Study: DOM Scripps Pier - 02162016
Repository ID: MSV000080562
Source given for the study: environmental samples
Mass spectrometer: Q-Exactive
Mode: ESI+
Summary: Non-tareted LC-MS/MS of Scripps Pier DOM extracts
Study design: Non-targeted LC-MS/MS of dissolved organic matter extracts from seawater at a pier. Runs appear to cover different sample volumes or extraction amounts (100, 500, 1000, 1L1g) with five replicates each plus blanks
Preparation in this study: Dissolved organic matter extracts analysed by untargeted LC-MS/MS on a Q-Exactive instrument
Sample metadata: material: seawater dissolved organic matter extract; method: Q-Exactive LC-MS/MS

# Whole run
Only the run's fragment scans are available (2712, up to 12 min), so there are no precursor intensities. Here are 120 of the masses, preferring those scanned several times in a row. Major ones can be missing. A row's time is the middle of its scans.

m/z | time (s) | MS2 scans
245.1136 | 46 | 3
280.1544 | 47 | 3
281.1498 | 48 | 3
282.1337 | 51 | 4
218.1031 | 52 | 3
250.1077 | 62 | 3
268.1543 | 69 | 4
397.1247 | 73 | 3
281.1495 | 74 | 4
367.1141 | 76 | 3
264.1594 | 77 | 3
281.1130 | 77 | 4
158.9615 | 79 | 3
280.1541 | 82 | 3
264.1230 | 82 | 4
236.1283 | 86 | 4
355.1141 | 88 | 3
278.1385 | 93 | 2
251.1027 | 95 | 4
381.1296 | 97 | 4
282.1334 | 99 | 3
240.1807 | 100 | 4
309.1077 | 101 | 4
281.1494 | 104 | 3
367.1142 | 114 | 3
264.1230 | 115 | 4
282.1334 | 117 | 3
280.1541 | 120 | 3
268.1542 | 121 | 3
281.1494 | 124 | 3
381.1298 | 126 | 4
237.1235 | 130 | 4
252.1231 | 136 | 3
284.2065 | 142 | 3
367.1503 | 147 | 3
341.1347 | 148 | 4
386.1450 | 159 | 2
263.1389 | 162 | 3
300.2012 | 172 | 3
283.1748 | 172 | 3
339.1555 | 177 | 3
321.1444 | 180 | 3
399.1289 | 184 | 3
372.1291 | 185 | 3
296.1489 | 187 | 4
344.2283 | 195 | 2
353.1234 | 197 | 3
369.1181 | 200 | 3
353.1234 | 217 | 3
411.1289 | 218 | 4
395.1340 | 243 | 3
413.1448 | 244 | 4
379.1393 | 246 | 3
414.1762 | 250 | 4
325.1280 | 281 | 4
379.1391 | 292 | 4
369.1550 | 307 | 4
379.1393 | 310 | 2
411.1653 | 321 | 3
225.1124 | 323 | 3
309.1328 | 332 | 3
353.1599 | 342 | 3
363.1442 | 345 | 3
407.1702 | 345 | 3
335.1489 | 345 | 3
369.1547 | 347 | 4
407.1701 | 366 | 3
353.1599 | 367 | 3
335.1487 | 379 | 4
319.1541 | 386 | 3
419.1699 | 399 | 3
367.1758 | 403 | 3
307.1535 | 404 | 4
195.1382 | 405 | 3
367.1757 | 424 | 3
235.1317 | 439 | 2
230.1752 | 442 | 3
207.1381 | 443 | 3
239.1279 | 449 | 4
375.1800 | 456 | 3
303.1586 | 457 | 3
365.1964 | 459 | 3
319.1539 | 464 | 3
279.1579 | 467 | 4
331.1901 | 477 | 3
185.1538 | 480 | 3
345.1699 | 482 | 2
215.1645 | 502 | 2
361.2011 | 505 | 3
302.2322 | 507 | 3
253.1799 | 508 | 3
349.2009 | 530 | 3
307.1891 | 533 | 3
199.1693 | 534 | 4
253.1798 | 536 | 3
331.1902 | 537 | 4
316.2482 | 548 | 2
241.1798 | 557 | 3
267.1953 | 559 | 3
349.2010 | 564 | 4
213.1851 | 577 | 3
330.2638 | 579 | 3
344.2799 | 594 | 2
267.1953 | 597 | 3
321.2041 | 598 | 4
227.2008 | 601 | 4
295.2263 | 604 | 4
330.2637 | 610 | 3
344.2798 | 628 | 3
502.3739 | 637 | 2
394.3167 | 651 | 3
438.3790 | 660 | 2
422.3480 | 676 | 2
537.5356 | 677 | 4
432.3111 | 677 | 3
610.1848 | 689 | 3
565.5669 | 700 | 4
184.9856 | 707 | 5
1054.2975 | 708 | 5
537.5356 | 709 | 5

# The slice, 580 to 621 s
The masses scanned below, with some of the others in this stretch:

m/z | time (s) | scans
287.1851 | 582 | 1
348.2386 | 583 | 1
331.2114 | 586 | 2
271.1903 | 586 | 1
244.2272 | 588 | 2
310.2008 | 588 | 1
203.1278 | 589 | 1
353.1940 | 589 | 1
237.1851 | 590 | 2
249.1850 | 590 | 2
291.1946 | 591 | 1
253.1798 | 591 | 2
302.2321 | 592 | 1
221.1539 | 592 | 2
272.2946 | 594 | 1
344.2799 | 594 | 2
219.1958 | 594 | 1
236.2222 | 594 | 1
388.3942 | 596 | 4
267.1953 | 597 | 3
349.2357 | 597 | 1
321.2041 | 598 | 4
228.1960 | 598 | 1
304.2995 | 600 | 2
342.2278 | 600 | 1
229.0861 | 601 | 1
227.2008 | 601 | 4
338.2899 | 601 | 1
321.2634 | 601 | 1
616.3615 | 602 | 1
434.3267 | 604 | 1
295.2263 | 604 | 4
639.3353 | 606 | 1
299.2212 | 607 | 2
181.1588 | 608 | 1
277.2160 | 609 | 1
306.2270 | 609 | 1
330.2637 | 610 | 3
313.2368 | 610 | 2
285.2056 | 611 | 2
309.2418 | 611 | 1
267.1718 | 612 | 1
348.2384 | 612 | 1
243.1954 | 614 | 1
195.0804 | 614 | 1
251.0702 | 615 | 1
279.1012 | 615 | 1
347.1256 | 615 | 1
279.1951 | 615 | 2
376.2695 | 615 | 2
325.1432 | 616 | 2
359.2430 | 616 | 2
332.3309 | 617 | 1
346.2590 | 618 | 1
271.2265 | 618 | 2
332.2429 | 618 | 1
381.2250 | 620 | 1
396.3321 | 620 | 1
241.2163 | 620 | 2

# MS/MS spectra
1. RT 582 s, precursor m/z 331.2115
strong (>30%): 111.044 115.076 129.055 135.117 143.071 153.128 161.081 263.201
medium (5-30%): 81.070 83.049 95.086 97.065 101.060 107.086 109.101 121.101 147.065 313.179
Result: C17H31O6+; most likely C17H30O6 as [M+H]+. No structure assigned. Confidence 0.98. Class: Fatty Acyls.
Peak formulas, by exact mass:
161.081 = C7H13O4+
153.128 = C10H17O+
147.065 = C6H11O4+
143.071 = C7H11O3+
135.117 = C10H15+
129.055 = C6H9O3+
121.101 = C9H13+
115.076 = C6H11O2+
111.044 = C6H7O2+
109.101 = C8H13+
107.086 = C8H11+
101.060 = C5H9O2+
97.065 = C6H9O+
95.086 = C7H11+
83.049 = C5H7O+
81.070 = C6H9+

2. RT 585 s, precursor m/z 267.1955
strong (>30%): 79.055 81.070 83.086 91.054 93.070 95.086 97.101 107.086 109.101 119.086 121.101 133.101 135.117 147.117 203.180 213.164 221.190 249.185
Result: The ion is C16H27O3+. Confidence 1.00.
Peak formulas, by exact mass:
249.185 = C16H25O2+ (loss of H2O)
221.190 = C15H25O+ (loss of CH2O2)
213.164 = C16H21+ (loss of 3 H2O)
203.180 = C15H23+ (loss of CH2O2 + H2O)
147.117 = C11H15+
135.117 = C10H15+
133.101 = C10H13+
121.101 = C9H13+
119.086 = C9H11+
109.101 = C8H13+
107.086 = C8H11+
97.101 = C7H13+
95.086 = C7H11+
93.070 = C7H9+
91.054 = C7H7+
83.086 = C6H11+
81.070 = C6H9+
79.055 = C6H7+

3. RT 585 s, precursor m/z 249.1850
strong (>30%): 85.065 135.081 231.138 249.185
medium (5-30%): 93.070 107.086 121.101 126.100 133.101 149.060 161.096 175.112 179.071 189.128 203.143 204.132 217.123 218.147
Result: The ion is C16H25O2+. Confidence 0.98.
Peak formulas, by exact mass:
249.185 = C16H25O2+ precursor
203.143 = C14H19O+ (loss of C2H6O)
189.128 = C13H17O+ (loss of C3H8O)
175.112 = C12H15O+ (loss of C4H10O)
161.096 = C11H13O+ (loss of C5H12O)
149.060 = C9H9O2+
135.081 = C9H11O+
133.101 = C10H13+
121.101 = C9H13+
107.086 = C8H11+
93.070 = C7H9+
85.065 = C5H9O+

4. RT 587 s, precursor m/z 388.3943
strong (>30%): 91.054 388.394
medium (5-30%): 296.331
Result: The ion is C27H50N+. Confidence 1.00. Class: Benzene and substituted derivatives.
Peak formulas, by exact mass:
388.394 = C27H50N+ precursor
296.331 = C20H42N+ (loss of C7H8)
91.054 = C7H7+

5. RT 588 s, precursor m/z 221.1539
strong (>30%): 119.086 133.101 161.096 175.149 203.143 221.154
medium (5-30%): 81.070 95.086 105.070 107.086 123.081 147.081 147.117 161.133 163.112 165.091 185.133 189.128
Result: The ion is C14H21O2+. Confidence 1.00.
Peak formulas, by exact mass:
221.154 = C14H21O2+ precursor
203.143 = C14H19O+ (loss of H2O)
189.128 = C13H17O+ (loss of CH4O)
185.133 = C14H17+ (loss of 2 H2O)
175.149 = C13H19+ (loss of CH2O2)
165.091 = C10H13O2+ (loss of C4H8)
163.112 = C11H15O+ (loss of C3H6O)
161.133 = C12H17+ (loss of C2H4O2)
161.096 = C11H13O+ (loss of C3H8O)
147.117 = C11H15+ (loss of C3H6O2)
147.081 = C10H11O+ (loss of C4H10O)
133.101 = C10H13+ (loss of C4H8O2)
123.081 = C8H11O+ (loss of C6H10O)
119.086 = C9H11+
107.086 = C8H11+
105.070 = C8H9+
95.086 = C7H11+
81.070 = C6H9+

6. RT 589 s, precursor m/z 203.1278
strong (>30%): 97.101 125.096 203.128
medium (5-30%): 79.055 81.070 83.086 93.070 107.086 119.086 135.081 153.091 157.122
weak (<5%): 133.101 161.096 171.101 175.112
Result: The ion is C10H19O4+. Possibly formed in the source. Confidence 1.00.
Peak formulas, by exact mass:
203.128 = C10H19O4+ precursor
171.101 = C9H15O3+ (loss of CH4O)
157.122 = C9H17O2+ (loss of CH2O2)
153.091 = C9H13O2+
135.081 = C9H11O+
125.096 = C8H13O+ (loss of C2H6O3)
119.086 = C9H11+
107.086 = C8H11+
97.101 = C7H13+
93.070 = C7H9+
83.086 = C6H11+
81.070 = C6H9+
79.055 = C6H7+

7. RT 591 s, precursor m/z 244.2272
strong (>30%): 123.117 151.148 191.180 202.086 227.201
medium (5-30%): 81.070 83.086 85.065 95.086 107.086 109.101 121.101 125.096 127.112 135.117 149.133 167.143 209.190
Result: The ion is C14H30NO2+. Confidence 1.00.
Peak formulas, by exact mass:
227.201 = C14H27O2+ (loss of NH3)
209.190 = C14H25O+ (loss of H2O + NH3)
191.180 = C14H23+ (loss of 2 H2O + NH3)
167.143 = C11H19O+
151.148 = C11H19+
149.133 = C11H17+
127.112 = C8H15O+
125.096 = C8H13O+
123.117 = C9H15+
121.101 = C9H13+
109.101 = C8H13+
107.086 = C8H11+
95.086 = C7H11+
85.065 = C5H9O+
83.086 = C6H11+
81.070 = C6H9+

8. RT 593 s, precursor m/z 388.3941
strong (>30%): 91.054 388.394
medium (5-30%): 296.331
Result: The ion is C27H50N+. Confidence 1.00. Class: Benzene and substituted derivatives.
Peak formulas, by exact mass:
388.394 = C27H50N+ precursor
296.331 = C20H42N+ (loss of C7H8)
91.054 = C7H7+

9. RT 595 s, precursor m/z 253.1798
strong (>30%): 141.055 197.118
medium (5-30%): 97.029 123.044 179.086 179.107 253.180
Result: The ion is C15H25O3+. Confidence 1.00.
Peak formulas, by exact mass:
253.180 = C15H25O3+ precursor
197.118 = C11H17O3+ (loss of C4H8)
179.107 = C11H15O2+ (loss of C4H10O)
141.055 = C7H9O3+
123.044 = C7H7O2+
97.029 = C5H5O2+

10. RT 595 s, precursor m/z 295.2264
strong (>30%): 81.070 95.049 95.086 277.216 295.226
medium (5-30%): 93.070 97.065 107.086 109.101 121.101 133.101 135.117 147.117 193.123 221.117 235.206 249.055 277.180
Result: The ion is C18H31O3+. Confidence 1.00.
Peak formulas, by exact mass:
295.226 = C18H31O3+ precursor
277.216 = C18H29O2+ (loss of H2O)
235.206 = C16H27O+ (loss of C2H4O2)
193.123 = C12H17O2+
147.117 = C11H15+
135.117 = C10H15+
133.101 = C10H13+
121.101 = C9H13+
109.101 = C8H13+
107.086 = C8H11+
97.065 = C6H9O+
95.086 = C7H11+
95.049 = C6H7O+
93.070 = C7H9+
81.070 = C6H9+

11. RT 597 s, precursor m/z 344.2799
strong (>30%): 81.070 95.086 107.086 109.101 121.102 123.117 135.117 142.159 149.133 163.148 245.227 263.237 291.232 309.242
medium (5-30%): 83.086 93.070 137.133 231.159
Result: The ion is C19H38NO4+. Confidence 1.00.
Peak formulas, by exact mass:
309.242 = C19H33O3+ (loss of H2O + NH3)
291.232 = C19H31O2+ (loss of 2 H2O + NH3)
263.237 = C18H31O+
245.227 = C18H29+
231.159 = C12H23O4+
163.148 = C12H19+
149.133 = C11H17+
137.133 = C10H17+
135.117 = C10H15+
123.117 = C9H15+
121.102 = C9H13+
109.101 = C8H13+
107.086 = C8H11+
95.086 = C7H11+
93.070 = C7H9+
83.086 = C6H11+
81.070 = C6H9+

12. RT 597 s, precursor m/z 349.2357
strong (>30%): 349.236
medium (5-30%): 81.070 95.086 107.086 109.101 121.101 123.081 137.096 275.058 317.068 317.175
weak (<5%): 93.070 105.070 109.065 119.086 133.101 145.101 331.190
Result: C19H34NaO4+; most likely C19H34O4 as [M+Na]+. No structure assigned. Another ion of the same compound would help confirm this. Confidence 0.90.
Peak formulas, by exact mass:
349.236 = C19H34NaO4+ precursor
145.101 = C11H13+
137.096 = C9H13O+
133.101 = C10H13+
123.081 = C8H11O+
121.101 = C9H13+
119.086 = C9H11+
109.101 = C8H13+
109.065 = C7H9O+
107.086 = C8H11+
105.070 = C8H9+
95.086 = C7H11+
93.070 = C7H9+
81.070 = C6H9+

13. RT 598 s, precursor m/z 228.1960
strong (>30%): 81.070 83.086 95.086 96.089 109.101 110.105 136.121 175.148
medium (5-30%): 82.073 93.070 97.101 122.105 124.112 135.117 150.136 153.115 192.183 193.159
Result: Precursor loses H2O + NH3 to 193.159. Low-mass fragments fit 124.112 C8H14N+, 109.101 C8H13+, 97.101 C7H13+, 95.086 C7H11+, 83.086 C6H11+, 81.070 C6H9+. No formula scored well. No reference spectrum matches.

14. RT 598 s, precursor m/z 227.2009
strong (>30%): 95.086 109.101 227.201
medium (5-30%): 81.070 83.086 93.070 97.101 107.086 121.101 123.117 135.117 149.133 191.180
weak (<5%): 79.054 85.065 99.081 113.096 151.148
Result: C14H27O2+; most likely C14H26O2 as [M+H]+. No structure assigned. Confidence 0.90.
Peak formulas, by exact mass:
227.201 = C14H27O2+ precursor
191.180 = C14H23+ (loss of 2 H2O)
151.148 = C11H19+ (loss of C3H8O2)
149.133 = C11H17+
123.117 = C9H15+
121.101 = C9H13+
113.096 = C7H13O+
109.101 = C8H13+
107.086 = C8H11+
99.081 = C6H11O+
97.101 = C7H13+
95.086 = C7H11+
93.070 = C7H9+
85.065 = C5H9O+
83.086 = C6H11+
81.070 = C6H9+
79.054 = C6H7+
Chance of each structure for C14H26O2 [M+H]+:
14-hydroxytetradec-9-en-2-one, CC(=O)CCCCCCC=CCCCCO 0.26
something else 0.74

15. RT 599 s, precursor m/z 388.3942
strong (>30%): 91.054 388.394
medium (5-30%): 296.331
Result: The ion is C27H50N+. Confidence 1.00. Class: Benzene and substituted derivatives.
Peak formulas, by exact mass:
388.394 = C27H50N+ precursor
296.331 = C20H42N+ (loss of C7H8)
91.054 = C7H7+

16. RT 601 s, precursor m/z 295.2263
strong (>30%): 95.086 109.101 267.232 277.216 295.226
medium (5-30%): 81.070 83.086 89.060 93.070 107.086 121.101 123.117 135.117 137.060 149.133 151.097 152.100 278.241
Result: The ion is C18H31O3+. Confidence 0.99.
Peak formulas, by exact mass:
295.226 = C18H31O3+ precursor
277.216 = C18H29O2+ (loss of H2O)
267.232 = C17H31O2+ (loss of CO)
149.133 = C11H17+
137.060 = C8H9O2+
135.117 = C10H15+
123.117 = C9H15+
121.101 = C9H13+
109.101 = C8H13+
107.086 = C8H11+
95.086 = C7H11+
93.070 = C7H9+
83.086 = C6H11+
81.070 = C6H9+

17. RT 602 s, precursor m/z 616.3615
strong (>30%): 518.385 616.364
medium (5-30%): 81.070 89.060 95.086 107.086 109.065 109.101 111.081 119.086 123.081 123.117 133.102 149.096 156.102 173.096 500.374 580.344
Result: Precursor loses H3PO4 to 518.385. Low-mass fragments fit 156.102 C8H14NO2+, 133.102 C10H13+, 123.117 C9H15+, 123.081 C8H11O+, 119.086 C9H11+, 111.081 C7H11O+, 109.101 C8H13+, 109.065 C7H9O+, 107.086 C8H11+, 95.086 C7H11+, 89.060 C4H9O2+, 81.070 C6H9+. No formula scored well. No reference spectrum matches.

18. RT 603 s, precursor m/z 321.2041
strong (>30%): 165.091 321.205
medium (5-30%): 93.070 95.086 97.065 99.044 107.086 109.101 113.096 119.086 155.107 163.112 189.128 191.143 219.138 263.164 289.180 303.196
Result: The ion is C17H30NaO4+. Another ion of the same compound would help confirm this. Confidence 0.98.
Peak formulas, by exact mass:
321.205 = C17H30NaO4+ precursor
219.138 = C14H19O2+
191.143 = C13H19O+
165.091 = C10H13O2+
163.112 = C11H15O+
155.107 = C9H15O2+
119.086 = C9H11+
113.096 = C7H13O+
109.101 = C8H13+
107.086 = C8H11+
99.044 = C5H7O2+
97.065 = C6H9O+
95.086 = C7H11+
93.070 = C7H9+

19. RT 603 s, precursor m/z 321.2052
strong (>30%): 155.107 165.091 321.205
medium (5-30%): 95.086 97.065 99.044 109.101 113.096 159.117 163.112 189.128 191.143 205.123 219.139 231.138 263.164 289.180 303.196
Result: C19H29O4+; most likely C19H28O4 as [M+H]+. No structure assigned. Confidence 0.85.
Peak formulas, by exact mass:
321.205 = C19H29O4+ precursor
303.196 = C19H27O3+ (loss of H2O)
289.180 = C18H25O3+ (loss of CH4O)
263.164 = C16H23O3+ (loss of C3H6O)
231.138 = C15H19O2+ (loss of C4H10O2)
219.139 = C14H19O2+
205.123 = C13H17O2+
191.143 = C13H19O+
189.128 = C13H17O+
165.091 = C10H13O2+
163.112 = C11H15O+
159.117 = C12H15+
155.107 = C9H15O2+
113.096 = C7H13O+
109.101 = C8H13+
99.044 = C5H7O2+
97.065 = C6H9O+
95.086 = C7H11+

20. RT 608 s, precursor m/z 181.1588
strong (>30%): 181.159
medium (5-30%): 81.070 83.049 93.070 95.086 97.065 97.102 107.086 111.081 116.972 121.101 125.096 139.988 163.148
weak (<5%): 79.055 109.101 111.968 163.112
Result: The ion is C12H21O+. Confidence 1.00. Class: Organooxygen compounds.
Peak formulas, by exact mass:
181.159 = C12H21O+ precursor
163.148 = C12H19+ (loss of H2O)
125.096 = C8H13O+ (loss of C4H8)
121.101 = C9H13+ (loss of C3H8O)
111.081 = C7H11O+ (loss of C5H10)
109.101 = C8H13+ (loss of C4H8O)
107.086 = C8H11+ (loss of C4H10O)
97.102 = C7H13+ (loss of C5H8O)
97.065 = C6H9O+ (loss of C6H12)
95.086 = C7H11+ (loss of C5H10O)
93.070 = C7H9+ (loss of C5H12O)
83.049 = C5H7O+ (loss of C7H14)
81.070 = C6H9+
79.055 = C6H7+

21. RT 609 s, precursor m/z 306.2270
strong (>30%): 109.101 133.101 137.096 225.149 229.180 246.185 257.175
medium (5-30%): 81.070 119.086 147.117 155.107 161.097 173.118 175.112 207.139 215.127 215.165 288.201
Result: Tentative composition C15H32NO5+. Another ion of the same compound would help confirm this. Confidence 0.79.
Peak formulas, by exact mass:
257.175 = C14H25O4+
229.180 = C13H25O3+ (loss of C2H7NO2)
225.149 = C13H21O3+
215.165 = C12H23O3+ (loss of C3H9NO2)
207.139 = C13H19O2+
175.112 = C12H15O+
173.118 = C9H17O3+
161.097 = C11H13O+
155.107 = C9H15O2+
147.117 = C11H15+
137.096 = C9H13O+
133.101 = C10H13+
119.086 = C9H11+
109.101 = C8H13+
81.070 = C6H9+

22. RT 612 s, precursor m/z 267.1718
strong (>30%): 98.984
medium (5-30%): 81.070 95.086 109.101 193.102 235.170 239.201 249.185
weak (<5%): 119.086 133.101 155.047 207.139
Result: Likely Tributyl phosphate, CCCCOP(=O)(OCCCC)OCCCC (C12H27O4P, [M+H]+). Confidence 0.76. Class: Organic phosphoric acids and derivatives.
Peak formulas, by exact mass:
155.047 = C4H12O4P+
133.101 = C10H13+
119.086 = C9H11+
109.101 = C8H13+
98.984 = H4O4P+
95.086 = C7H11+
81.070 = C6H9+
Chance of each structure for C12H27O4P [M+H]+:
Tributyl phosphate, CCCCOP(=O)(OCCCC)OCCCC 0.76
something else 0.24

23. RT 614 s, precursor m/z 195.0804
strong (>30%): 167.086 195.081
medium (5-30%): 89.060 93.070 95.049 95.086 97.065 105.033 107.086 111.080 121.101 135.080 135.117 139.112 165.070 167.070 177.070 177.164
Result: The ion is C14H11O+.

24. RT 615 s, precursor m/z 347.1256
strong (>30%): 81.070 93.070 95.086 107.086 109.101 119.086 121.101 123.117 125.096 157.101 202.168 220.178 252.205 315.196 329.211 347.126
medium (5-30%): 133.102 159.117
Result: Tentative composition C17H24KO5+. This scan alone may not settle the call. Confidence 0.73.
Peak formulas, by exact mass:
347.126 = C17H24KO5+ precursor
159.117 = C12H15+
157.101 = C12H13+
133.102 = C10H13+
125.096 = C8H13O+
123.117 = C9H15+
121.101 = C9H13+
119.086 = C9H11+
109.101 = C8H13+
107.086 = C8H11+
95.086 = C7H11+
93.070 = C7H9+
81.070 = C6H9+

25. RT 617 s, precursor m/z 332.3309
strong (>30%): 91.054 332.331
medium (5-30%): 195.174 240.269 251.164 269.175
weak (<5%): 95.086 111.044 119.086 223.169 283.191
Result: Likely Benzyl-dimethyl-tetradecylammonium, CCCCCCCCCCCCCC[N+](C)(C)Cc1ccccc1 or a close isomer (C23H42N, [M]+). Confidence 0.87.
Peak formulas, by exact mass:
332.331 = C23H42N+ precursor
240.269 = C16H34N+ (loss of C7H8)
119.086 = C9H11+
95.086 = C7H11+
91.054 = C7H7+
Chance of each structure for C23H42N [M]+:
Benzyl-dimethyl-tetradecylammonium, CCCCCCCCCCCCCC[N+](C)(C)Cc1ccccc1 0.18
something else 0.82

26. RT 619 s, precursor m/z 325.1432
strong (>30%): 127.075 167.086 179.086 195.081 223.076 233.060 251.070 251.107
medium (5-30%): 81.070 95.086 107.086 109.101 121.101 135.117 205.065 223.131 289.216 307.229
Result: C20H21O4+; most likely C20H20O4 as [M+H]+. No structure assigned. Confidence 0.87.
Peak formulas, by exact mass:
251.107 = C17H15O2+ (loss of C3H6O2)
251.070 = C16H11O3+ (loss of C4H10O)
223.076 = C15H11O2+
205.065 = C15H9O+
195.081 = C14H11O+
179.086 = C14H11+
167.086 = C13H11+
135.117 = C10H15+
127.075 = C7H11O2+
121.101 = C9H13+
109.101 = C8H13+
107.086 = C8H11+
95.086 = C7H11+
81.070 = C6H9+

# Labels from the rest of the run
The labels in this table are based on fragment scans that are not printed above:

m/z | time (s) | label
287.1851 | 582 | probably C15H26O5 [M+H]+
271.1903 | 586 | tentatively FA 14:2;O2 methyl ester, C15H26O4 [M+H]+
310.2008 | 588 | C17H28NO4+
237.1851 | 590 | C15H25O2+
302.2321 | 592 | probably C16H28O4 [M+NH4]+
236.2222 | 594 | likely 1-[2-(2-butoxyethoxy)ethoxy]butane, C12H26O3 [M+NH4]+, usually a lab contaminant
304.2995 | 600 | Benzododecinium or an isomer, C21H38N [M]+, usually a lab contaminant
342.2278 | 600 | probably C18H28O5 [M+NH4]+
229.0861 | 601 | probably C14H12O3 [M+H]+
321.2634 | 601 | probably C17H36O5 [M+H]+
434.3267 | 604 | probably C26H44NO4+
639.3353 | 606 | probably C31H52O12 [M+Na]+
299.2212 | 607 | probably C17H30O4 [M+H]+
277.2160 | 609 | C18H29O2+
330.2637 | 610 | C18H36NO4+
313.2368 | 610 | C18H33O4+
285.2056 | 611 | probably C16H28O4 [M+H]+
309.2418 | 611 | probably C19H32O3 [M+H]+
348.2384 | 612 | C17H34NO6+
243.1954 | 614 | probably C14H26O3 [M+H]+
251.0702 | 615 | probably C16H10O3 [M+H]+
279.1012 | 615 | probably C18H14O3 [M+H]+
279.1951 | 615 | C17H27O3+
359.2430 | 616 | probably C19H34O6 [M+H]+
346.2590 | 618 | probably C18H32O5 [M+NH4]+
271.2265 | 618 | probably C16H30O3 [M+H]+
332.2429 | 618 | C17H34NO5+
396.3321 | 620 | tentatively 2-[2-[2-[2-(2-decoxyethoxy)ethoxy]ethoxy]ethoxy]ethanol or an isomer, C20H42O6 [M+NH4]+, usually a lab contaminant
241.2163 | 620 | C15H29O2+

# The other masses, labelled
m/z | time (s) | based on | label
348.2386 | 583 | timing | probably [M+NH4]+ of the molecule that gives 331.2114 (C17H30O6)
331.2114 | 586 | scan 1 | probably C17H30O6 [M+H]+
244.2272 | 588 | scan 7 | C14H30NO2+
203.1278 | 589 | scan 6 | C10H19O4+
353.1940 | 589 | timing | probably [M+Na]+ of the molecule that gives 331.2114 (C17H30O6)
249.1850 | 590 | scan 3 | C16H25O2+
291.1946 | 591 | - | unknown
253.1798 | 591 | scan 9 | C15H25O3+
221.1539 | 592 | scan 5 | C14H21O2+
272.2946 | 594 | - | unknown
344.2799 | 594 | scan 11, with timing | probably [M+NH4]+ of the molecule that gives 349.2357 (C19H34O4)
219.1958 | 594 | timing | probably [M+H]+ of the molecule that gives 236.2222 (likely 1-[2-(2-butoxyethoxy)ethoxy]butane), usually a lab contaminant
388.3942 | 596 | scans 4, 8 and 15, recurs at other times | C27H50N+ (perhaps background, or a peak's tail)
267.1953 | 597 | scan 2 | C16H27O3+
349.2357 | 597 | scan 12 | probably C19H34O4 [M+Na]+
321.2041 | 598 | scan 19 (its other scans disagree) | probably C19H28O4 [M+H]+
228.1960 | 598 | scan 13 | unknown
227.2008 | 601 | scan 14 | probably C14H26O2 [M+H]+
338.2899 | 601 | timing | probably [M+NH4]+ of the molecule that gives 321.2634 (C17H36O5)
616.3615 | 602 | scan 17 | unknown
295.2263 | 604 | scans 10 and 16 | C18H31O3+
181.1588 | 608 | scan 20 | C12H21O+
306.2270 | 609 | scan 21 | tentatively C15H32NO5+
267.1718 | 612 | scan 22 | likely Tributyl phosphate, C12H27O4P [M+H]+, usually a lab contaminant
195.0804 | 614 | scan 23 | probably C14H11O+
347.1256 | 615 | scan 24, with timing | tentatively C17H24KO5+, though it may just be [M+Na]+ of the molecule that gives 325.1432 (C20H20O4)
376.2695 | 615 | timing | probably [M+NH4]+ of the molecule that gives 359.2430 (C19H34O6)
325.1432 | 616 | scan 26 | probably C20H20O4 [M+H]+
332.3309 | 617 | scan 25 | likely Benzyl-dimethyl-tetradecylammonium or an isomer, C23H42N [M]+, usually a lab contaminant
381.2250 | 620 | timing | probably [M+Na]+ of the molecule that gives 359.2430 (C19H34O6)

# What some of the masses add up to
- At 586 s, 3 masses probably come from one molecule, C17H30O6: 331.2114 [M+H]+, 353.1940 [M+Na]+ and 348.2386 [M+NH4]+.
- At 594 s, 2 masses probably come from one molecule, likely 1-[2-(2-butoxyethoxy)ethoxy]butane (C12H26O3), usually a lab contaminant: 236.2222 [M+NH4]+ and 219.1958 [M+H]+.
- At 597 s, 2 masses probably come from one molecule, C19H34O4: 349.2357 [M+Na]+ and 344.2799 [M+NH4]+.
- At 601 s, 2 masses probably come from one molecule, C17H36O5: 321.2634 [M+H]+ and 338.2899 [M+NH4]+.
- At 616 s, 3 masses probably come from one molecule, C19H34O6: 359.2430 [M+H]+, 381.2250 [M+Na]+ and 376.2695 [M+NH4]+.